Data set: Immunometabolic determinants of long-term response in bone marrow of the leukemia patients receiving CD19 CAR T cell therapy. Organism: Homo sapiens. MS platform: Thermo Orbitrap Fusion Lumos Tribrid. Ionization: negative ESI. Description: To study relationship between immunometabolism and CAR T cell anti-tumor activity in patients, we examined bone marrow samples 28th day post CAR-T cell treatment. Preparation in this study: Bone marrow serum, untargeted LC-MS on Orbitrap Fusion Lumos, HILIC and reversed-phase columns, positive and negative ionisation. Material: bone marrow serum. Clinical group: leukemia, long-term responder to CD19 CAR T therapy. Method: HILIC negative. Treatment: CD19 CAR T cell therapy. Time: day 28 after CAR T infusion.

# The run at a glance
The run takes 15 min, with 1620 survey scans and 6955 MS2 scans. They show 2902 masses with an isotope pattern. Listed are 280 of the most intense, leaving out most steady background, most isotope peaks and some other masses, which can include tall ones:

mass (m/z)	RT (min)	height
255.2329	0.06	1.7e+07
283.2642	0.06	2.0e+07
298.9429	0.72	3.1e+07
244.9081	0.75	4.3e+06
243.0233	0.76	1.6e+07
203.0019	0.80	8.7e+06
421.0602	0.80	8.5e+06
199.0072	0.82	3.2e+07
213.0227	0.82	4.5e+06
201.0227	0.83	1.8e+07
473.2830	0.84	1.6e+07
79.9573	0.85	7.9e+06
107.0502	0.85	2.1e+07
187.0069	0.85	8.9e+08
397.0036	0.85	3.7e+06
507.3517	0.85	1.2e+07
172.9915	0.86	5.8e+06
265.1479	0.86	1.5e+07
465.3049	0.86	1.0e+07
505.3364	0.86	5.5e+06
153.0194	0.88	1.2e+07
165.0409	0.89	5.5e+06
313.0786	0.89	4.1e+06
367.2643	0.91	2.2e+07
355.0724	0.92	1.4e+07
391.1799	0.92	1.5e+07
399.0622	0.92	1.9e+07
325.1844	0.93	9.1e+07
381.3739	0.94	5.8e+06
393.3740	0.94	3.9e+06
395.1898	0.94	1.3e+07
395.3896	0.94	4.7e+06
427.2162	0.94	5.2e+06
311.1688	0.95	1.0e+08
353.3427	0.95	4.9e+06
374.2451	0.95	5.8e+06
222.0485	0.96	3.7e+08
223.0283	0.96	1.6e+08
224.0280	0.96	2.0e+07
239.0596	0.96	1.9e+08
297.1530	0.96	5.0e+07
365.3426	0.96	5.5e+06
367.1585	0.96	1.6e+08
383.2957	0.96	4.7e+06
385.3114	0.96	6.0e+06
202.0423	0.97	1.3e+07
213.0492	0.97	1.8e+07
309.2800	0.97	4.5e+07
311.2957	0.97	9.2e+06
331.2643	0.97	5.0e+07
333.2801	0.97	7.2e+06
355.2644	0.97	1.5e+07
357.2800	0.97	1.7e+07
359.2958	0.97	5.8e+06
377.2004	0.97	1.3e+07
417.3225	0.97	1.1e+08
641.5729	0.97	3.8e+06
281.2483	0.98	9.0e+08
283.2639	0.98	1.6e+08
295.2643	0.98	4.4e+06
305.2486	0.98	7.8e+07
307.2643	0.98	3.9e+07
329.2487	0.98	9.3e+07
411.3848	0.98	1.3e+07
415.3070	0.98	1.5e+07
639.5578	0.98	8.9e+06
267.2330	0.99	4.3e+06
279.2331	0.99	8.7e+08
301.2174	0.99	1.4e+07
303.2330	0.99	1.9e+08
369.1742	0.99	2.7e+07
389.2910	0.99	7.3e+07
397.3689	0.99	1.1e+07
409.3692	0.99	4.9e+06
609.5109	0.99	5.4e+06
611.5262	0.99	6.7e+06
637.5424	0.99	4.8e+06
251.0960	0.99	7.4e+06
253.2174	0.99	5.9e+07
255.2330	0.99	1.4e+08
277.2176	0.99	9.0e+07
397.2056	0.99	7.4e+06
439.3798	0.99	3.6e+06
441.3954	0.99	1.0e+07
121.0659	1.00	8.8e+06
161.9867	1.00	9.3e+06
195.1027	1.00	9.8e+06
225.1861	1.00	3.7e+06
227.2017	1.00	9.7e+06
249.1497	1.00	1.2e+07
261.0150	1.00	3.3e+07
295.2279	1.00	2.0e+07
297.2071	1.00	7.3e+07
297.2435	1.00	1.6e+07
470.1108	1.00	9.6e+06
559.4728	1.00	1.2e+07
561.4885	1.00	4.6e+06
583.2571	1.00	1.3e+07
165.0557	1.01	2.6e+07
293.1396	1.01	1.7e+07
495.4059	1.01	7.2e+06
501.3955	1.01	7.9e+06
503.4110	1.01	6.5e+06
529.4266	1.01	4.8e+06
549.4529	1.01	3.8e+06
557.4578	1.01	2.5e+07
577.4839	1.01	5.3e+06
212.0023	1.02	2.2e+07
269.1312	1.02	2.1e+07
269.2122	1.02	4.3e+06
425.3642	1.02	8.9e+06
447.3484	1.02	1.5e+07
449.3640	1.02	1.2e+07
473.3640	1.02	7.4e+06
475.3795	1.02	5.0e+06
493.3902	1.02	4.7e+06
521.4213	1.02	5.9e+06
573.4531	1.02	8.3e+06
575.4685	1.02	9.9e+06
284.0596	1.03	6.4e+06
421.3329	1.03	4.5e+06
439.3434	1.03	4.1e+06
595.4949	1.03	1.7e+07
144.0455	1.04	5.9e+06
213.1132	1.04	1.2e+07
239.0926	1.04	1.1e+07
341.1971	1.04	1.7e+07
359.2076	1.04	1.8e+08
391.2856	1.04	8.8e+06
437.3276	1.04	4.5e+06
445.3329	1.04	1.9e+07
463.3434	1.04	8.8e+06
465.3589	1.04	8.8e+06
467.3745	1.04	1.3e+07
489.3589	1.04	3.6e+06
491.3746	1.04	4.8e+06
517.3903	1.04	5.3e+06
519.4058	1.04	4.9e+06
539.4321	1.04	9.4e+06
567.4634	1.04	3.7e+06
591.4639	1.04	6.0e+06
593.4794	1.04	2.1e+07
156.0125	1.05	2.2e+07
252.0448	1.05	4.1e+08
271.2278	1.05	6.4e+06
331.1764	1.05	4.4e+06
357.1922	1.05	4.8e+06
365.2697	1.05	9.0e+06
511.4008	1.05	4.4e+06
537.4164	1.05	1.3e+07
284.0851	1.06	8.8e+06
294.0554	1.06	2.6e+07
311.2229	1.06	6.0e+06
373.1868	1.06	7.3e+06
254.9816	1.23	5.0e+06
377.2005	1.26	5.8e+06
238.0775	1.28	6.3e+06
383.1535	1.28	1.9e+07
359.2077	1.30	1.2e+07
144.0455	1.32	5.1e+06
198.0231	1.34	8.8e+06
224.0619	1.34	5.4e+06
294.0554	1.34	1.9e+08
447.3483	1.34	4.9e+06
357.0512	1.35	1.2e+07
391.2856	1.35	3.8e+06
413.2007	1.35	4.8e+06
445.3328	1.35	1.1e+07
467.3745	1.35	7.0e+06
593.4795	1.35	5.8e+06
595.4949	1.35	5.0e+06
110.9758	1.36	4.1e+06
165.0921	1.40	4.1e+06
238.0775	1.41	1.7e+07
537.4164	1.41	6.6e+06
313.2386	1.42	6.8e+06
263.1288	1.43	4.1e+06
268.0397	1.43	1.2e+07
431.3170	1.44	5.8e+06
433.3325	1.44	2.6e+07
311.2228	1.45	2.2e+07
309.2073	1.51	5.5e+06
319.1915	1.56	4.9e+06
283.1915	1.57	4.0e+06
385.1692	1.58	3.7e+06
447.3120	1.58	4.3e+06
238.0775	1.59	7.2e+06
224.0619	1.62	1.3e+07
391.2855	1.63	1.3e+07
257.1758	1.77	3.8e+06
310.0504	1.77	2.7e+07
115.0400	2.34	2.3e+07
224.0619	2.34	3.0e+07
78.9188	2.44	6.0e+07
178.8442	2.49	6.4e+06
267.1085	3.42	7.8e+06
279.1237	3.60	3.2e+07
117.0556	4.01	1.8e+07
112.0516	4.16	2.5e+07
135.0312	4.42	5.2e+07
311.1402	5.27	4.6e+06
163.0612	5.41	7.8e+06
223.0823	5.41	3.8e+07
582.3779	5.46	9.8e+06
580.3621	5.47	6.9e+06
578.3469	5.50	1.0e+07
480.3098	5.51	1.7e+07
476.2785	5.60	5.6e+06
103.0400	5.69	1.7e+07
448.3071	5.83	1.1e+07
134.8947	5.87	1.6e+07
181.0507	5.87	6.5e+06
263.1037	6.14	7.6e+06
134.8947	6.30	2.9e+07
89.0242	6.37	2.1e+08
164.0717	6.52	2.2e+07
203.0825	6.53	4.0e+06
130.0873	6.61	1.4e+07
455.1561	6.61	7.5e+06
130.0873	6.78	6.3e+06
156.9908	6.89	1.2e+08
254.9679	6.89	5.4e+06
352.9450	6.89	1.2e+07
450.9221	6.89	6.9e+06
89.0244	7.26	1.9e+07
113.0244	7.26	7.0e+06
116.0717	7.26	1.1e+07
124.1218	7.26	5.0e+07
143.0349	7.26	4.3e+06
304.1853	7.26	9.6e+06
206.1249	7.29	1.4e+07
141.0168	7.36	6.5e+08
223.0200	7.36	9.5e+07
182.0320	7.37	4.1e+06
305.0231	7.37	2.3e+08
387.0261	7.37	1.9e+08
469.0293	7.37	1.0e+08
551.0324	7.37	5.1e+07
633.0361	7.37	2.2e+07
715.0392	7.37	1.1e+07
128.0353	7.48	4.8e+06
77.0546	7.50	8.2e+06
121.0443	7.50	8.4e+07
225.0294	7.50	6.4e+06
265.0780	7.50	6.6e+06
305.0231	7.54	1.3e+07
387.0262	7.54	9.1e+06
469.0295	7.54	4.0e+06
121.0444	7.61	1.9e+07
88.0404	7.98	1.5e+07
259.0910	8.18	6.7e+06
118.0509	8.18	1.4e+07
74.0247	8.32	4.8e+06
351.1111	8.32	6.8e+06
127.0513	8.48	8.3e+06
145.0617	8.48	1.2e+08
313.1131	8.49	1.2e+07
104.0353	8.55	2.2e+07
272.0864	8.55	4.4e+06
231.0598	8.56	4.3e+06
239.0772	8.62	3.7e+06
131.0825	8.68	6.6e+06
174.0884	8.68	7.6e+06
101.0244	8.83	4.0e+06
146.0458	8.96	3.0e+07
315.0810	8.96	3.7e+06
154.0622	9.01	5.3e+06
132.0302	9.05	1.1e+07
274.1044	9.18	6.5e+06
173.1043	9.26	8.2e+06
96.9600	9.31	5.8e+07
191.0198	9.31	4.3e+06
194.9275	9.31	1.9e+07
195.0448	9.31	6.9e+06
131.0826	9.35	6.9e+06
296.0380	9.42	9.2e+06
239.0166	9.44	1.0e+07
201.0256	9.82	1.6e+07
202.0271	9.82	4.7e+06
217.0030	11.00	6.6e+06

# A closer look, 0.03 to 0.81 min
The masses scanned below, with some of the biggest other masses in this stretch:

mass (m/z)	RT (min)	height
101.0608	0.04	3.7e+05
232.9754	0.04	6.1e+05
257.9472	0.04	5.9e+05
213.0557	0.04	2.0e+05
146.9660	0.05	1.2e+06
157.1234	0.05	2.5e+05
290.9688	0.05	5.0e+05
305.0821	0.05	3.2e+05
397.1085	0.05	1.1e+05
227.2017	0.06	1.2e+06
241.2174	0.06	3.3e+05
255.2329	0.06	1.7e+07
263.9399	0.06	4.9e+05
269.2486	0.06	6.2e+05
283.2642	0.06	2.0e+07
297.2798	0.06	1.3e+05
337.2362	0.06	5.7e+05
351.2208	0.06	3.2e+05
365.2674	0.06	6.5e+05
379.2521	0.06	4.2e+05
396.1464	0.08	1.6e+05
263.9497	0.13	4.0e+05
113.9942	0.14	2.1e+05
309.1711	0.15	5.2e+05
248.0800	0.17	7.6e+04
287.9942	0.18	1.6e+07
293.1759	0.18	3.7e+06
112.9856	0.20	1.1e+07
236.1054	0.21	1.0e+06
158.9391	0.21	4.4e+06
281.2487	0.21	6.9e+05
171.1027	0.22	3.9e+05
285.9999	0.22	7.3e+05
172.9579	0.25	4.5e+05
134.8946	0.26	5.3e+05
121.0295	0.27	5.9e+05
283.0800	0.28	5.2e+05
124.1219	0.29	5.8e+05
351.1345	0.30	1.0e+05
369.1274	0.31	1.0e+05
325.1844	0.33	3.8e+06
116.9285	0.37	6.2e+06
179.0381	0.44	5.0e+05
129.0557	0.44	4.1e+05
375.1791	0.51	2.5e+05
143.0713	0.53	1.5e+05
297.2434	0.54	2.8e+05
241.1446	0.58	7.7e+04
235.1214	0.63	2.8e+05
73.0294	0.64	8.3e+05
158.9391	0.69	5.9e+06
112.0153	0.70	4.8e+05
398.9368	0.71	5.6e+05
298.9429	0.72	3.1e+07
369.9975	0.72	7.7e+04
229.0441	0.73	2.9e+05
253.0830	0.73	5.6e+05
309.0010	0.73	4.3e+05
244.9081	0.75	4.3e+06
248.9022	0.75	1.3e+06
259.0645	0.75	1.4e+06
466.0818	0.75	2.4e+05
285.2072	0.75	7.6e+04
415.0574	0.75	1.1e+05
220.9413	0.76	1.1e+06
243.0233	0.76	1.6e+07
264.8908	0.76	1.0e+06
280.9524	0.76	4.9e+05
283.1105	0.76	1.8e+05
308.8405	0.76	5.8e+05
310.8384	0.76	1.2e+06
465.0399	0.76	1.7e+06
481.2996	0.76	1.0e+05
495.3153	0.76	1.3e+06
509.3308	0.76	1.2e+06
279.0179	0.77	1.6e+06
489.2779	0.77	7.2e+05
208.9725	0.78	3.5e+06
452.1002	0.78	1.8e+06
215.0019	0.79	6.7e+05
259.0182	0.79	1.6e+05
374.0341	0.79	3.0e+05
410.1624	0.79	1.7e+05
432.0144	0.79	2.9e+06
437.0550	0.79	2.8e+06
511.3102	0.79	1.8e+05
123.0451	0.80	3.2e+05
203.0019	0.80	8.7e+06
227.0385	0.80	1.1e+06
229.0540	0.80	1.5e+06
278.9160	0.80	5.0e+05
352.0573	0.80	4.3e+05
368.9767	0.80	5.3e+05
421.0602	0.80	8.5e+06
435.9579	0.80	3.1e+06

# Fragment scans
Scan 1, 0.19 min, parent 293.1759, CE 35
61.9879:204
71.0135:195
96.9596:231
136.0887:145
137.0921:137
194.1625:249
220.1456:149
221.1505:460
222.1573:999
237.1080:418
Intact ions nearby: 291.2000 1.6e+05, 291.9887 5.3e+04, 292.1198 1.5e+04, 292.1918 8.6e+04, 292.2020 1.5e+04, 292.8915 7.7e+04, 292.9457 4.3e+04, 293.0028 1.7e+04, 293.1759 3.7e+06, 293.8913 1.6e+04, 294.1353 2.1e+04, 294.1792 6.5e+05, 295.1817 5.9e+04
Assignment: Tentative composition C17H25O4-. Much of the strong signal is not assigned to this ion.

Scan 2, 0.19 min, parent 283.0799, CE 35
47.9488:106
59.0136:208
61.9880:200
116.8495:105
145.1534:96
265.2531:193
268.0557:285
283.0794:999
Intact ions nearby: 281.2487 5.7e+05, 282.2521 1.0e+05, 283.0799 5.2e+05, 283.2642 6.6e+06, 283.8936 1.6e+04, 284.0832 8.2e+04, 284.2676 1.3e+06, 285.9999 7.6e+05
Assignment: Tentative composition C17H15O2S-. A better scan would help confirm this. The spectrum may be mixed.

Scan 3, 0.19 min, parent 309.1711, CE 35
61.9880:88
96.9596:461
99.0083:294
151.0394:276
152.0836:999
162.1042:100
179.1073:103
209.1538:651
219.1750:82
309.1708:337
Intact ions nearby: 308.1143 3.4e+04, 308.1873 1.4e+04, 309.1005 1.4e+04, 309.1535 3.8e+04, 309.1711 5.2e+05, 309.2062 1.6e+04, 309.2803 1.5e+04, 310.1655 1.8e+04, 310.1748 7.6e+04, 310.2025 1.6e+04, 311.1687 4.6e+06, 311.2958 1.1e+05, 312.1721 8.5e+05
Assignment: Tentative composition C17H25O5-.
Assigned peaks: 99.0083 C4H3O3-; 151.0394 C8H7O3-; 152.0836 C9H12O2-•; 162.1042 C11H14O-•; 179.1073 C11H15O2-; 209.1538 C13H21O2-; 219.1750 C15H23O- loss of C2H2O4; 309.1708 C17H25O5- (precursor)

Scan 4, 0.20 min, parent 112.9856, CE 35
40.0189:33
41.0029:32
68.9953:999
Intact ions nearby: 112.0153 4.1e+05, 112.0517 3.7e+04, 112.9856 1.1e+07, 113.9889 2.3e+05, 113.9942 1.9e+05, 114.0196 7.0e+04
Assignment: Tentatively Trifluoroacetic acid, O=C(O)C(F)(F)F or a related isomer (C2HF3O2, [M-H]-).
Candidates for C2HF3O2 [M-H]-, with the chance of each: Trifluoroacetic acid, O=C(O)C(F)(F)F (0.49); other (0.51)
Assigned peaks: 68.9953 CF3- loss of CO2

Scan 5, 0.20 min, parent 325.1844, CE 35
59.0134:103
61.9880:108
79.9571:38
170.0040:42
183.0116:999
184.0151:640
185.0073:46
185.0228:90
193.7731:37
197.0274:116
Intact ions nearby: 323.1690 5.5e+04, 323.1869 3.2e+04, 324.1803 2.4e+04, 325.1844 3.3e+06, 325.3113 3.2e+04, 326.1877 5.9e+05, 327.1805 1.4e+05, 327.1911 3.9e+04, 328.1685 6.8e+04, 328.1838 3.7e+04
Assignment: Ion formula C18H29O3S-; adduct and structure open. Class: Benzene and substituted derivatives. A better scan would help confirm this.
Assigned peaks: 59.0134 C2H3O2-; 183.0116 C8H7O3S-; 197.0274 C9H9O3S-

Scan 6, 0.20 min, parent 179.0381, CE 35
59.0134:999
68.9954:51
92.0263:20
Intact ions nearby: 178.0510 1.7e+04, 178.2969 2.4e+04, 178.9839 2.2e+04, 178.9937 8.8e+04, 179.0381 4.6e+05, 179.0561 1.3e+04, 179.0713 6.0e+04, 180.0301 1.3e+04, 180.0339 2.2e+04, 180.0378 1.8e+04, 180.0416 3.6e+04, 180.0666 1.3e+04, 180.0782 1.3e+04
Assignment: Tentative composition C6H11O4S-.
Assigned peaks: 59.0134 C2H3O2-

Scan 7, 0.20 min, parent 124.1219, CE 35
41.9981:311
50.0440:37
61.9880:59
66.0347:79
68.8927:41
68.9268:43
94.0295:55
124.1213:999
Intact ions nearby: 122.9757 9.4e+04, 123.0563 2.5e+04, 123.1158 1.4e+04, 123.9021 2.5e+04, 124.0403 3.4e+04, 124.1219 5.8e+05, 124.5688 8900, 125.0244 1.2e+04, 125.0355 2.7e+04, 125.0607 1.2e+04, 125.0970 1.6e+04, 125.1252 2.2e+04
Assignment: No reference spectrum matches. No confident formula.

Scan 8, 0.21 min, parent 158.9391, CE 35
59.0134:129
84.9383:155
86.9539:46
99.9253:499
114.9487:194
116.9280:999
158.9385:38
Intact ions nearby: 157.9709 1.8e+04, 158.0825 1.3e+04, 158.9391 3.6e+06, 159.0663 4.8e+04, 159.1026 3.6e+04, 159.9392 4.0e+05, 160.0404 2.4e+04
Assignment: Likely inorganic or metal-containing ion.

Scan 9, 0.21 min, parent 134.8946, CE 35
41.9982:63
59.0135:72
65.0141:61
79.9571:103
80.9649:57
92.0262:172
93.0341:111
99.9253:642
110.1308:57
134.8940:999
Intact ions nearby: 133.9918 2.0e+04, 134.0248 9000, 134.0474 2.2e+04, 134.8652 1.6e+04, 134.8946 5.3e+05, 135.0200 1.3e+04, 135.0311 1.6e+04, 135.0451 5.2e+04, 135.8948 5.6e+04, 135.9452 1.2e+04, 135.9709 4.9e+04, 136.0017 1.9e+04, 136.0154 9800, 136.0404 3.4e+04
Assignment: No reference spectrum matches. No confident formula.

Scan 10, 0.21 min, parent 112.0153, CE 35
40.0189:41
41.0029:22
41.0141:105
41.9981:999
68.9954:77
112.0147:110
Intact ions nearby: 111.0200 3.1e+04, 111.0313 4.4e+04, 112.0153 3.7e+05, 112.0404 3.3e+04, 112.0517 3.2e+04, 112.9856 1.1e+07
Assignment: Tentatively 2H-1,2,4-triazine-3,5-dione, O=c1cn[nH]c(=O)[nH]1 (C3H3N3O2, [M-H]-). Class: Diazines.
Candidates for C3H3N3O2 [M-H]-, with the chance of each: 2H-1,2,4-triazine-3,5-dione, O=c1cn[nH]c(=O)[nH]1 (0.69); 2-amino-1H-imidazole-4,5-dione, NC1=NC(=O)C(=O)N1 (0.05); other (0.26)
Assigned peaks: 40.0189 C2H2N- loss of CN2O2; 41.9981 CNO- loss of C2H2N2O; 112.0147 C3H2N3O2- (precursor)

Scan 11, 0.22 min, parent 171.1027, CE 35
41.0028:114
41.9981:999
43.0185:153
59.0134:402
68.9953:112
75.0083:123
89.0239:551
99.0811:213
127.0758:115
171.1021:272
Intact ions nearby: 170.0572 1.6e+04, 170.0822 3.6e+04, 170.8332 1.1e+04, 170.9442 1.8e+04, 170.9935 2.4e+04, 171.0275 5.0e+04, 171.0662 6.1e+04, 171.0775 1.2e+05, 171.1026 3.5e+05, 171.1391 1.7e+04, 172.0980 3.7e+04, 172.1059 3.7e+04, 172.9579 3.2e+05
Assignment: Ion formula C9H15O3-; adduct and structure open.
Assigned peaks: 41.0028 C2HO-; 43.0185 C2H3O-; 59.0134 C2H3O2-; 75.0083 C2H3O3- loss of C7H12; 89.0239 C3H5O3- loss of C6H10; 99.0811 C6H11O- loss of C3H4O2; 127.0758 C7H11O2- loss of C2H4O; 171.1021 C9H15O3- (precursor)

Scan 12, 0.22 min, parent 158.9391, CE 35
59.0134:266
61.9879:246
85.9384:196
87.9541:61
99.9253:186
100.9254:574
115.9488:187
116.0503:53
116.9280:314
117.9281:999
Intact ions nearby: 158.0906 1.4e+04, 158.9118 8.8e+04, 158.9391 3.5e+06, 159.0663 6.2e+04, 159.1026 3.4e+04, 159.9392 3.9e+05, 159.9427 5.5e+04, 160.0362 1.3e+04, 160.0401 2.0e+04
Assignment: Likely inorganic or metal-containing ion.

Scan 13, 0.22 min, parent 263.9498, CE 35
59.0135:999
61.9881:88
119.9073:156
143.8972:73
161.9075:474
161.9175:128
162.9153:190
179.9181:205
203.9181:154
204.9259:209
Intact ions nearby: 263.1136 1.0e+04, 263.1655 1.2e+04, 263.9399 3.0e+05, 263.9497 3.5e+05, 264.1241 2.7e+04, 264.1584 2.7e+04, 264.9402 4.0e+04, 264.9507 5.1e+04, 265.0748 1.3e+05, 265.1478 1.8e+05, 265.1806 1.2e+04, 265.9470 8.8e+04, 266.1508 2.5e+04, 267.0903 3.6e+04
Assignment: Likely inorganic or metal-containing ion. The spectrum may be mixed.

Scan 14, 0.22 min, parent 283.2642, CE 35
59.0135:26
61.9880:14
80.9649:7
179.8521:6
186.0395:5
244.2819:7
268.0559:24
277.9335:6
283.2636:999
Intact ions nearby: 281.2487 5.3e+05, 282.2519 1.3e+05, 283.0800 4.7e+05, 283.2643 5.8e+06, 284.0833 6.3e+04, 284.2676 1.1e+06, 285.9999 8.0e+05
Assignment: Ion formula C18H35O2-; adduct and structure open.

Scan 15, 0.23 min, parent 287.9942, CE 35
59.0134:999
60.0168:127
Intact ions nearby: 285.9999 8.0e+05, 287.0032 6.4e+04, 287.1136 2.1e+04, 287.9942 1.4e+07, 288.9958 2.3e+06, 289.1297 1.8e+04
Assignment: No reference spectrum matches. Candidate ion formulas, none certain: C8H8N3O5P2- 0.22. Small ions: 59.0134 C2H3O2-.

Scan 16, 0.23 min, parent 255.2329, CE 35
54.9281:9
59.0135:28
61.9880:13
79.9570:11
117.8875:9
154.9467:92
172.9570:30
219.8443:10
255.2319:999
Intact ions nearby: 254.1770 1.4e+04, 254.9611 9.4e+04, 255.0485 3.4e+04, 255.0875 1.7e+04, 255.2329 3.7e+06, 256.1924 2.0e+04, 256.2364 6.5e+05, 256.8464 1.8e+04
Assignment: Ion formula C16H31O2-; adduct and structure open.

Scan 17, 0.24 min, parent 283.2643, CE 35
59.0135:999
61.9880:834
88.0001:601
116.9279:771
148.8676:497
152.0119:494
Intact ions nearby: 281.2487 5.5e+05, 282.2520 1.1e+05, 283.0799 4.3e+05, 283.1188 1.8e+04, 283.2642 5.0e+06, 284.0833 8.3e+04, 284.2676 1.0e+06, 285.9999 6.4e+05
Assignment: Ion formula C18H35O2-; adduct and structure open. Much of the strong signal is not assigned to this ion.

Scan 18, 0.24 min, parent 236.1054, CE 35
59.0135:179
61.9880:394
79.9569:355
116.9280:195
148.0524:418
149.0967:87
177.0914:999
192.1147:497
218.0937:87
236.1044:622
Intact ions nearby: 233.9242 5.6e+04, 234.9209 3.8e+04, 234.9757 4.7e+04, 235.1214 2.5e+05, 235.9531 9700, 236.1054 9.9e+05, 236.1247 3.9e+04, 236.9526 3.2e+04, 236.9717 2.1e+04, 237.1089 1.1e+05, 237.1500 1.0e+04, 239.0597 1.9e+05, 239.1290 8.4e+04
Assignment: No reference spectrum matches. Candidate ion formulas, none certain: C9H19NO4P- 0.21. Mass differences fit CO2 to 192.1147. Small ions: 59.0135 C2H3O2-.

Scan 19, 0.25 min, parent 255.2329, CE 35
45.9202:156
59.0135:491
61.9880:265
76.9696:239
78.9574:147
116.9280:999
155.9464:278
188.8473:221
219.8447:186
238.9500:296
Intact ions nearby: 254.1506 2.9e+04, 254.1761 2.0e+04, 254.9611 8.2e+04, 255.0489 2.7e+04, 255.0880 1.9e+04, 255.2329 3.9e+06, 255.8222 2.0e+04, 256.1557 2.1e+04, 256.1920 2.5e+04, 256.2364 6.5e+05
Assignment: Tentative composition C16H31O2-. Much of the strong signal is not assigned to this ion.

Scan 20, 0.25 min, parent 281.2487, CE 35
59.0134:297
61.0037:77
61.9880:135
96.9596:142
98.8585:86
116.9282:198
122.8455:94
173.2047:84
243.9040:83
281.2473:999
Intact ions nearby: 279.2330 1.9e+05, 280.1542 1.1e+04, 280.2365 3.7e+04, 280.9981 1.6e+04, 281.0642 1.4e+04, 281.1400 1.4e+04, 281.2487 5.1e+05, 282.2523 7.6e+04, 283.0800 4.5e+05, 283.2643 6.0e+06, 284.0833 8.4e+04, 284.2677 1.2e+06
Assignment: Tentative composition C18H33O2-.

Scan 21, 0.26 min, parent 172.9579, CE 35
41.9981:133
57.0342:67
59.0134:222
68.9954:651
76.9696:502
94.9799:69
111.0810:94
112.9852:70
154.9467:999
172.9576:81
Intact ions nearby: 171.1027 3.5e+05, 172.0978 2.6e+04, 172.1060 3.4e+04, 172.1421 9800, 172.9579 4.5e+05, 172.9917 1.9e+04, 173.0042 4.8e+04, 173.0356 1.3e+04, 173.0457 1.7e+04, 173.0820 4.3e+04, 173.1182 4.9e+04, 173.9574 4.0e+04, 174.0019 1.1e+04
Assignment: Likely inorganic or metal-containing ion.

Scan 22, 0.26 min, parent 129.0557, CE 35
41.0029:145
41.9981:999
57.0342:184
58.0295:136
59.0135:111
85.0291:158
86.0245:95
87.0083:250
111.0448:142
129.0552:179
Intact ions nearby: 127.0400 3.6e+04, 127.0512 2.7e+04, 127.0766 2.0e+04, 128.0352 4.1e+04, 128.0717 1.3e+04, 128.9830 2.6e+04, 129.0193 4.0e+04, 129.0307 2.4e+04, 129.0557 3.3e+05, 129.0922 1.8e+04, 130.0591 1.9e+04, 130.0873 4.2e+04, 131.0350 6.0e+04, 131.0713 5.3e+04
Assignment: Ion formula C6H9O3-; adduct and structure open.

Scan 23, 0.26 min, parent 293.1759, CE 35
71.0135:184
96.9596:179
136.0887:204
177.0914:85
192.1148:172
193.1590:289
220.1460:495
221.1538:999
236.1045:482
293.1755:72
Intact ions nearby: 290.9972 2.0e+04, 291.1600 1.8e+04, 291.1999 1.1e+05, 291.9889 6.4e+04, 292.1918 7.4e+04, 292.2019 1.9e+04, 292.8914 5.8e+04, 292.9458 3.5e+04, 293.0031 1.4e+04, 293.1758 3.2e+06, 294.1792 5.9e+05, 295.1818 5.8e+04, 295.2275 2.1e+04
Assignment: [M-H]- of C17H26O4; probably CC(C)(C)C1=CC(O)(CCC(=O)O)C=C(C(C)(C)C)C1=O or a near isomer.
Candidates for C17H26O4 [M-H]-, with the chance of each: CC(C)(C)C1=CC(O)(CCC(=O)O)C=C(C(C)(C)C)C1=O (0.48); other (0.52)
Assigned peaks: 71.0135 C3H3O2-; 136.0887 C9H12O-•; 177.0914 C11H13O2-; 192.1148 C12H16O2-•; 193.1590 C13H21O-; 220.1460 C14H20O2-•; 221.1538 C14H21O2- loss of C3H4O2; 236.1045 C13H16O4-•; 293.1755 C17H25O4- (precursor)

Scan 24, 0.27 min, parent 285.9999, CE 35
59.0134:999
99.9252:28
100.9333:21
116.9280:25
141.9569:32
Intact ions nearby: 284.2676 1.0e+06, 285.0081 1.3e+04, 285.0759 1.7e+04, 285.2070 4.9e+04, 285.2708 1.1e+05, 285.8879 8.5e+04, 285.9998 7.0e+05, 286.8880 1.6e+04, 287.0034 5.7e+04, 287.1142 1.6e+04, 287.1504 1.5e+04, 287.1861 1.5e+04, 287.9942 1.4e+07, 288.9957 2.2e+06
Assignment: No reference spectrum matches. Candidate ion formulas, none certain: C7H10Cl2N3O5- 0.09. Small ions: 59.0134 C2H3O2-.

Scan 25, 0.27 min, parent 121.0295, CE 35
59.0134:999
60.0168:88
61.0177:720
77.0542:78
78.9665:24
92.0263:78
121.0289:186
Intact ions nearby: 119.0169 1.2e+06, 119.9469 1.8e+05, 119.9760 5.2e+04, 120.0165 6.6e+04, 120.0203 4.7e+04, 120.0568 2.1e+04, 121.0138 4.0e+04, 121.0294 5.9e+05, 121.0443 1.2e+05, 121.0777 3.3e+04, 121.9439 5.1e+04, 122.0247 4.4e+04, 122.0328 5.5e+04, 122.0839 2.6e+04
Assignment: Likely formula C7H6O2 ([M-H]-, ion C7H5O2-).

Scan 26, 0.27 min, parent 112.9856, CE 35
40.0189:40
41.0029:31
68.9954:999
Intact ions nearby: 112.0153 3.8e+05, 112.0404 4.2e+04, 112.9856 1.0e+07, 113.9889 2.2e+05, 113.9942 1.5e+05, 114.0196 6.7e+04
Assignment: Tentatively Trifluoroacetic acid, O=C(O)C(F)(F)F or a related isomer (C2HF3O2, [M-H]-). Class: Carboxylic acids and derivatives.
Candidates for C2HF3O2 [M-H]-, with the chance of each: Trifluoroacetic acid, O=C(O)C(F)(F)F (0.49); other (0.51)
Assigned peaks: 68.9954 CF3- loss of CO2

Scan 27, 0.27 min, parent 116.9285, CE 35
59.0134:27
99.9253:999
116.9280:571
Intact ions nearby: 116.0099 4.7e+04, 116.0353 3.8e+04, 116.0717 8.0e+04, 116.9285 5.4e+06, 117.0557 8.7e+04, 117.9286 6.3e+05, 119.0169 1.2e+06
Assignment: Likely inorganic or metal-containing ion. A better scan would help confirm this.

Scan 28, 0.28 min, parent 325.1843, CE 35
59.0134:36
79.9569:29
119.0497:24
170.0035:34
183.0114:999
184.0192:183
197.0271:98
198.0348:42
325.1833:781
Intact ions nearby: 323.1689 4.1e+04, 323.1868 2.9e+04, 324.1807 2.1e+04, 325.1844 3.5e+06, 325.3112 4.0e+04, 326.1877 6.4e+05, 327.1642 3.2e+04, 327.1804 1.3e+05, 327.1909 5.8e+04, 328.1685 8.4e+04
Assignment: Tentatively 4-dodecan-6-ylbenzenesulfonic acid, CCCCCCC(CCCCC)c1ccc(S(=O)(=O)O)cc1 or a related isomer (C18H30O3S, [M-H]-). Class: Benzene and substituted derivatives.
Assigned peaks: 183.0114 C8H7O3S-; 184.0192 C8H8O3S-•; 197.0271 C9H9O3S-; 325.1833 C18H29O3S- (precursor)

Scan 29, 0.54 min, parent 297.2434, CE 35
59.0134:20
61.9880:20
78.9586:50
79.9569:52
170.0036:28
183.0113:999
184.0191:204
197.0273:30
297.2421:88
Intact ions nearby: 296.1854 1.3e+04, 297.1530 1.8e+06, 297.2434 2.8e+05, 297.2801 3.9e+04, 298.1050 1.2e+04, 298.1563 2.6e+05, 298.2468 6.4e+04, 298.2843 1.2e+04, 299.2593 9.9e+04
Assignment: Likely formula C18H34O3 ([M-H]-, ion C18H33O3-). Much of the strong signal is not assigned to this ion. The spectrum may be mixed.

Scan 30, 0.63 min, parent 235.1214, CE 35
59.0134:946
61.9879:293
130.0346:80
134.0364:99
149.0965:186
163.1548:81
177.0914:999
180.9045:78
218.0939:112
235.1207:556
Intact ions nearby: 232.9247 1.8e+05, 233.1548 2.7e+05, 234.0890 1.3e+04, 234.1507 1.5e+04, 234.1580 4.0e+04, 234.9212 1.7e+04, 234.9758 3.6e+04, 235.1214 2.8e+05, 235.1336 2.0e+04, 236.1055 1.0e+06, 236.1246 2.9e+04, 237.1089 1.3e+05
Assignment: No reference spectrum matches. No confident formula. Mass differences fit NH3 to 218.0939. Small ions: 59.0134 C2H3O2-.

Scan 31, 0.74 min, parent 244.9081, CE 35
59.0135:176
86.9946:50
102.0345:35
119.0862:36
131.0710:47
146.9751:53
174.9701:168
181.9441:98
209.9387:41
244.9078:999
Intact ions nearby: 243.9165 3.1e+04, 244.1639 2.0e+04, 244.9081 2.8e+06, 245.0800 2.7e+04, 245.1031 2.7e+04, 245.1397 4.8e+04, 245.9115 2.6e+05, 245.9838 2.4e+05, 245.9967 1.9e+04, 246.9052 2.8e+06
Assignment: Ion formula C8Cl3N2O-; adduct and structure open.

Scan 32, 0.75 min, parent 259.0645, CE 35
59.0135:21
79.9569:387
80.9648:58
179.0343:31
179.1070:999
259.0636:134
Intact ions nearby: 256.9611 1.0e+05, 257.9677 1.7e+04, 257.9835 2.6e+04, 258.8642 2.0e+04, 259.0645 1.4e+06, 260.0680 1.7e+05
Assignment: Likely formula C11H16O5S ([M-H]-, ion C11H15O5S-). Class: Organic sulfuric acids and derivatives.
Candidates for C11H16O5S [M-H]-, with the chance of each: CCCCCc1ccc(O)c(OS(=O)(=O)O)c1 (in silico) (0.08); CCCCCc1ccc(OS(=O)(=O)O)c(O)c1 (in silico) (0.05); other (0.87)
Assigned peaks: 80.9648 HO3S-; 179.1070 C11H15O2- loss of SO3; 259.0636 C11H15O5S- (precursor)

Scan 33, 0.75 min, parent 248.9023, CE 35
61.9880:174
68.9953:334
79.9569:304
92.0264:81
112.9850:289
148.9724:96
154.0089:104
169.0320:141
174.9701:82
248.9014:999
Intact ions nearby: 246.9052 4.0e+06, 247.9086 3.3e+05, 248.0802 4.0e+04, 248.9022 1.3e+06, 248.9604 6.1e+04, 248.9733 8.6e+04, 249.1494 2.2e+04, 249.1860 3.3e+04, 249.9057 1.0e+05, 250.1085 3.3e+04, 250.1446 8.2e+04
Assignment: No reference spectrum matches. No confident formula.

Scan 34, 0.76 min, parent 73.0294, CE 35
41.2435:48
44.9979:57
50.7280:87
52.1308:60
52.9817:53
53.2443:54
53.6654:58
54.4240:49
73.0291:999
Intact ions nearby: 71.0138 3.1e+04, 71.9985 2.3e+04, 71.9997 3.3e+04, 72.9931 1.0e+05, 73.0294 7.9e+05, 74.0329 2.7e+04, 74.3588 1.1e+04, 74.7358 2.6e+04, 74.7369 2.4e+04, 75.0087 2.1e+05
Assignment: Ion formula C3H5O2-; adduct and structure open. A better scan would help confirm this.

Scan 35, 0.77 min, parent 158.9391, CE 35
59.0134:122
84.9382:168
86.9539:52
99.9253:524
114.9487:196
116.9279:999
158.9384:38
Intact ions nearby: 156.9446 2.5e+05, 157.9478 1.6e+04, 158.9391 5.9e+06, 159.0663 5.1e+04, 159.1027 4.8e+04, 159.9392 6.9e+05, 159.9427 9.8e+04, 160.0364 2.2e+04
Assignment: Likely inorganic or metal-containing ion.

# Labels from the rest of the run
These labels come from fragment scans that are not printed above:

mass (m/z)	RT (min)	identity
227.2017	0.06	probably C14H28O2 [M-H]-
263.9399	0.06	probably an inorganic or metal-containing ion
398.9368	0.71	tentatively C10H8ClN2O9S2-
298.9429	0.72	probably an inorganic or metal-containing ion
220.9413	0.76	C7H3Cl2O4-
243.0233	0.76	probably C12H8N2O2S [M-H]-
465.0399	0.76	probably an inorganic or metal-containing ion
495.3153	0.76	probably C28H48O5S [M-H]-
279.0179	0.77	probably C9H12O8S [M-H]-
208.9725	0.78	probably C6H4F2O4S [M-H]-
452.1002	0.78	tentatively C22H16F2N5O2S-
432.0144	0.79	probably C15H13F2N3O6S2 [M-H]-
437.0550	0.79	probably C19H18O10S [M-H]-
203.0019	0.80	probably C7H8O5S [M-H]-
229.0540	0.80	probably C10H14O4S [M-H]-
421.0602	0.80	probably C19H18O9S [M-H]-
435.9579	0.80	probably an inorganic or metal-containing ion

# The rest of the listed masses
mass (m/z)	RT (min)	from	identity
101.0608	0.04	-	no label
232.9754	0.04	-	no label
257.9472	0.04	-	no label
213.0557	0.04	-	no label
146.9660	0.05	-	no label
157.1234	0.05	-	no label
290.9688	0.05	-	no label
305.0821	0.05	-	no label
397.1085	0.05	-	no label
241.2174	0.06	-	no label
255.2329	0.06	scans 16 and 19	probably C16H31O2-
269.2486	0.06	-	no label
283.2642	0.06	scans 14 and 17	probably C18H35O2-
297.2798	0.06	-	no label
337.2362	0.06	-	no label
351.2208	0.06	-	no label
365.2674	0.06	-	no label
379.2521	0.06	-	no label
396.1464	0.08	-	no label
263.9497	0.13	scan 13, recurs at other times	probably an inorganic or metal-containing ion (perhaps background, or a peak's tail)
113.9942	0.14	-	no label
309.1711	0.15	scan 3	tentatively C17H25O5-
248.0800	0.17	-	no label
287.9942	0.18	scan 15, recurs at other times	no label (perhaps background, or a peak's tail)
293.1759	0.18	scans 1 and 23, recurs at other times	likely CC(C)(C)C1=CC(O)(CCC(=O)O)C=C(C(C)(C)C)C1=O or an isomer, C17H26O4 [M-H]-, usually a lab contaminant (perhaps background, or a peak's tail)
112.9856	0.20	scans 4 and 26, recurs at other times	tentatively Trifluoroacetic acid or an isomer, C2HF3O2 [M-H]-, usually a lab contaminant (perhaps background, or a peak's tail)
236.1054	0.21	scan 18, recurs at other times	no label (perhaps background, or a peak's tail)
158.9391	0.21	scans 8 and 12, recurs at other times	probably an inorganic or metal-containing ion (perhaps background, or a peak's tail)
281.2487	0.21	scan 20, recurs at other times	tentatively C18H33O2- (perhaps background, or a peak's tail)
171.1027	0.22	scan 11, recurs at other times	C9H15O3- (perhaps background, or a peak's tail)
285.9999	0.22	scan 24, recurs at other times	no label (perhaps background, or a peak's tail)
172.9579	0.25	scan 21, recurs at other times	probably an inorganic or metal-containing ion (perhaps background, or a peak's tail)
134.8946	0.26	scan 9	no label
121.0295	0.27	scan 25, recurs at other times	probably C7H6O2 [M-H]- (perhaps background, or a peak's tail)
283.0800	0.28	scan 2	tentatively C17H15O2S- (the spectrum may be mixed)
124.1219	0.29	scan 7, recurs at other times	no label (perhaps background, or a peak's tail)
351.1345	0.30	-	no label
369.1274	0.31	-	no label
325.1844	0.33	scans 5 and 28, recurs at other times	tentatively 4-dodecan-6-ylbenzenesulfonic acid or an isomer, C18H30O3S [M-H]-, usually a lab contaminant (perhaps background, or a peak's tail)
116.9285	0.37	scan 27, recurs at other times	probably an inorganic or metal-containing ion (perhaps background, or a peak's tail)
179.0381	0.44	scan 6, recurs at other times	tentatively C6H11O4S- (perhaps background, or a peak's tail)
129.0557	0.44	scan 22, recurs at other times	probably C6H9O3- (perhaps background, or a peak's tail)
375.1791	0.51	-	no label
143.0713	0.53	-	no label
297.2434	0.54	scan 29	probably C18H34O3 [M-H]- (the spectrum may be mixed)
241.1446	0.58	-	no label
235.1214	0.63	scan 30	no label
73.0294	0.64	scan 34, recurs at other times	probably C3H5O2- (perhaps background, or a peak's tail)
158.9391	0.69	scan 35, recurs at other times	probably an inorganic or metal-containing ion (perhaps background, or a peak's tail)
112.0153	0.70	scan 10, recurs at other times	tentatively 2H-1,2,4-triazine-3,5-dione, C3H3N3O2 [M-H]- (perhaps background, or a peak's tail)
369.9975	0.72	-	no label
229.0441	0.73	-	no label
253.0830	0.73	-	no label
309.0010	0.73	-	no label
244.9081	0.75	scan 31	probably C8Cl3N2O-
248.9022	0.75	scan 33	no label
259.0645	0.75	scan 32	probably C11H16O5S [M-H]-
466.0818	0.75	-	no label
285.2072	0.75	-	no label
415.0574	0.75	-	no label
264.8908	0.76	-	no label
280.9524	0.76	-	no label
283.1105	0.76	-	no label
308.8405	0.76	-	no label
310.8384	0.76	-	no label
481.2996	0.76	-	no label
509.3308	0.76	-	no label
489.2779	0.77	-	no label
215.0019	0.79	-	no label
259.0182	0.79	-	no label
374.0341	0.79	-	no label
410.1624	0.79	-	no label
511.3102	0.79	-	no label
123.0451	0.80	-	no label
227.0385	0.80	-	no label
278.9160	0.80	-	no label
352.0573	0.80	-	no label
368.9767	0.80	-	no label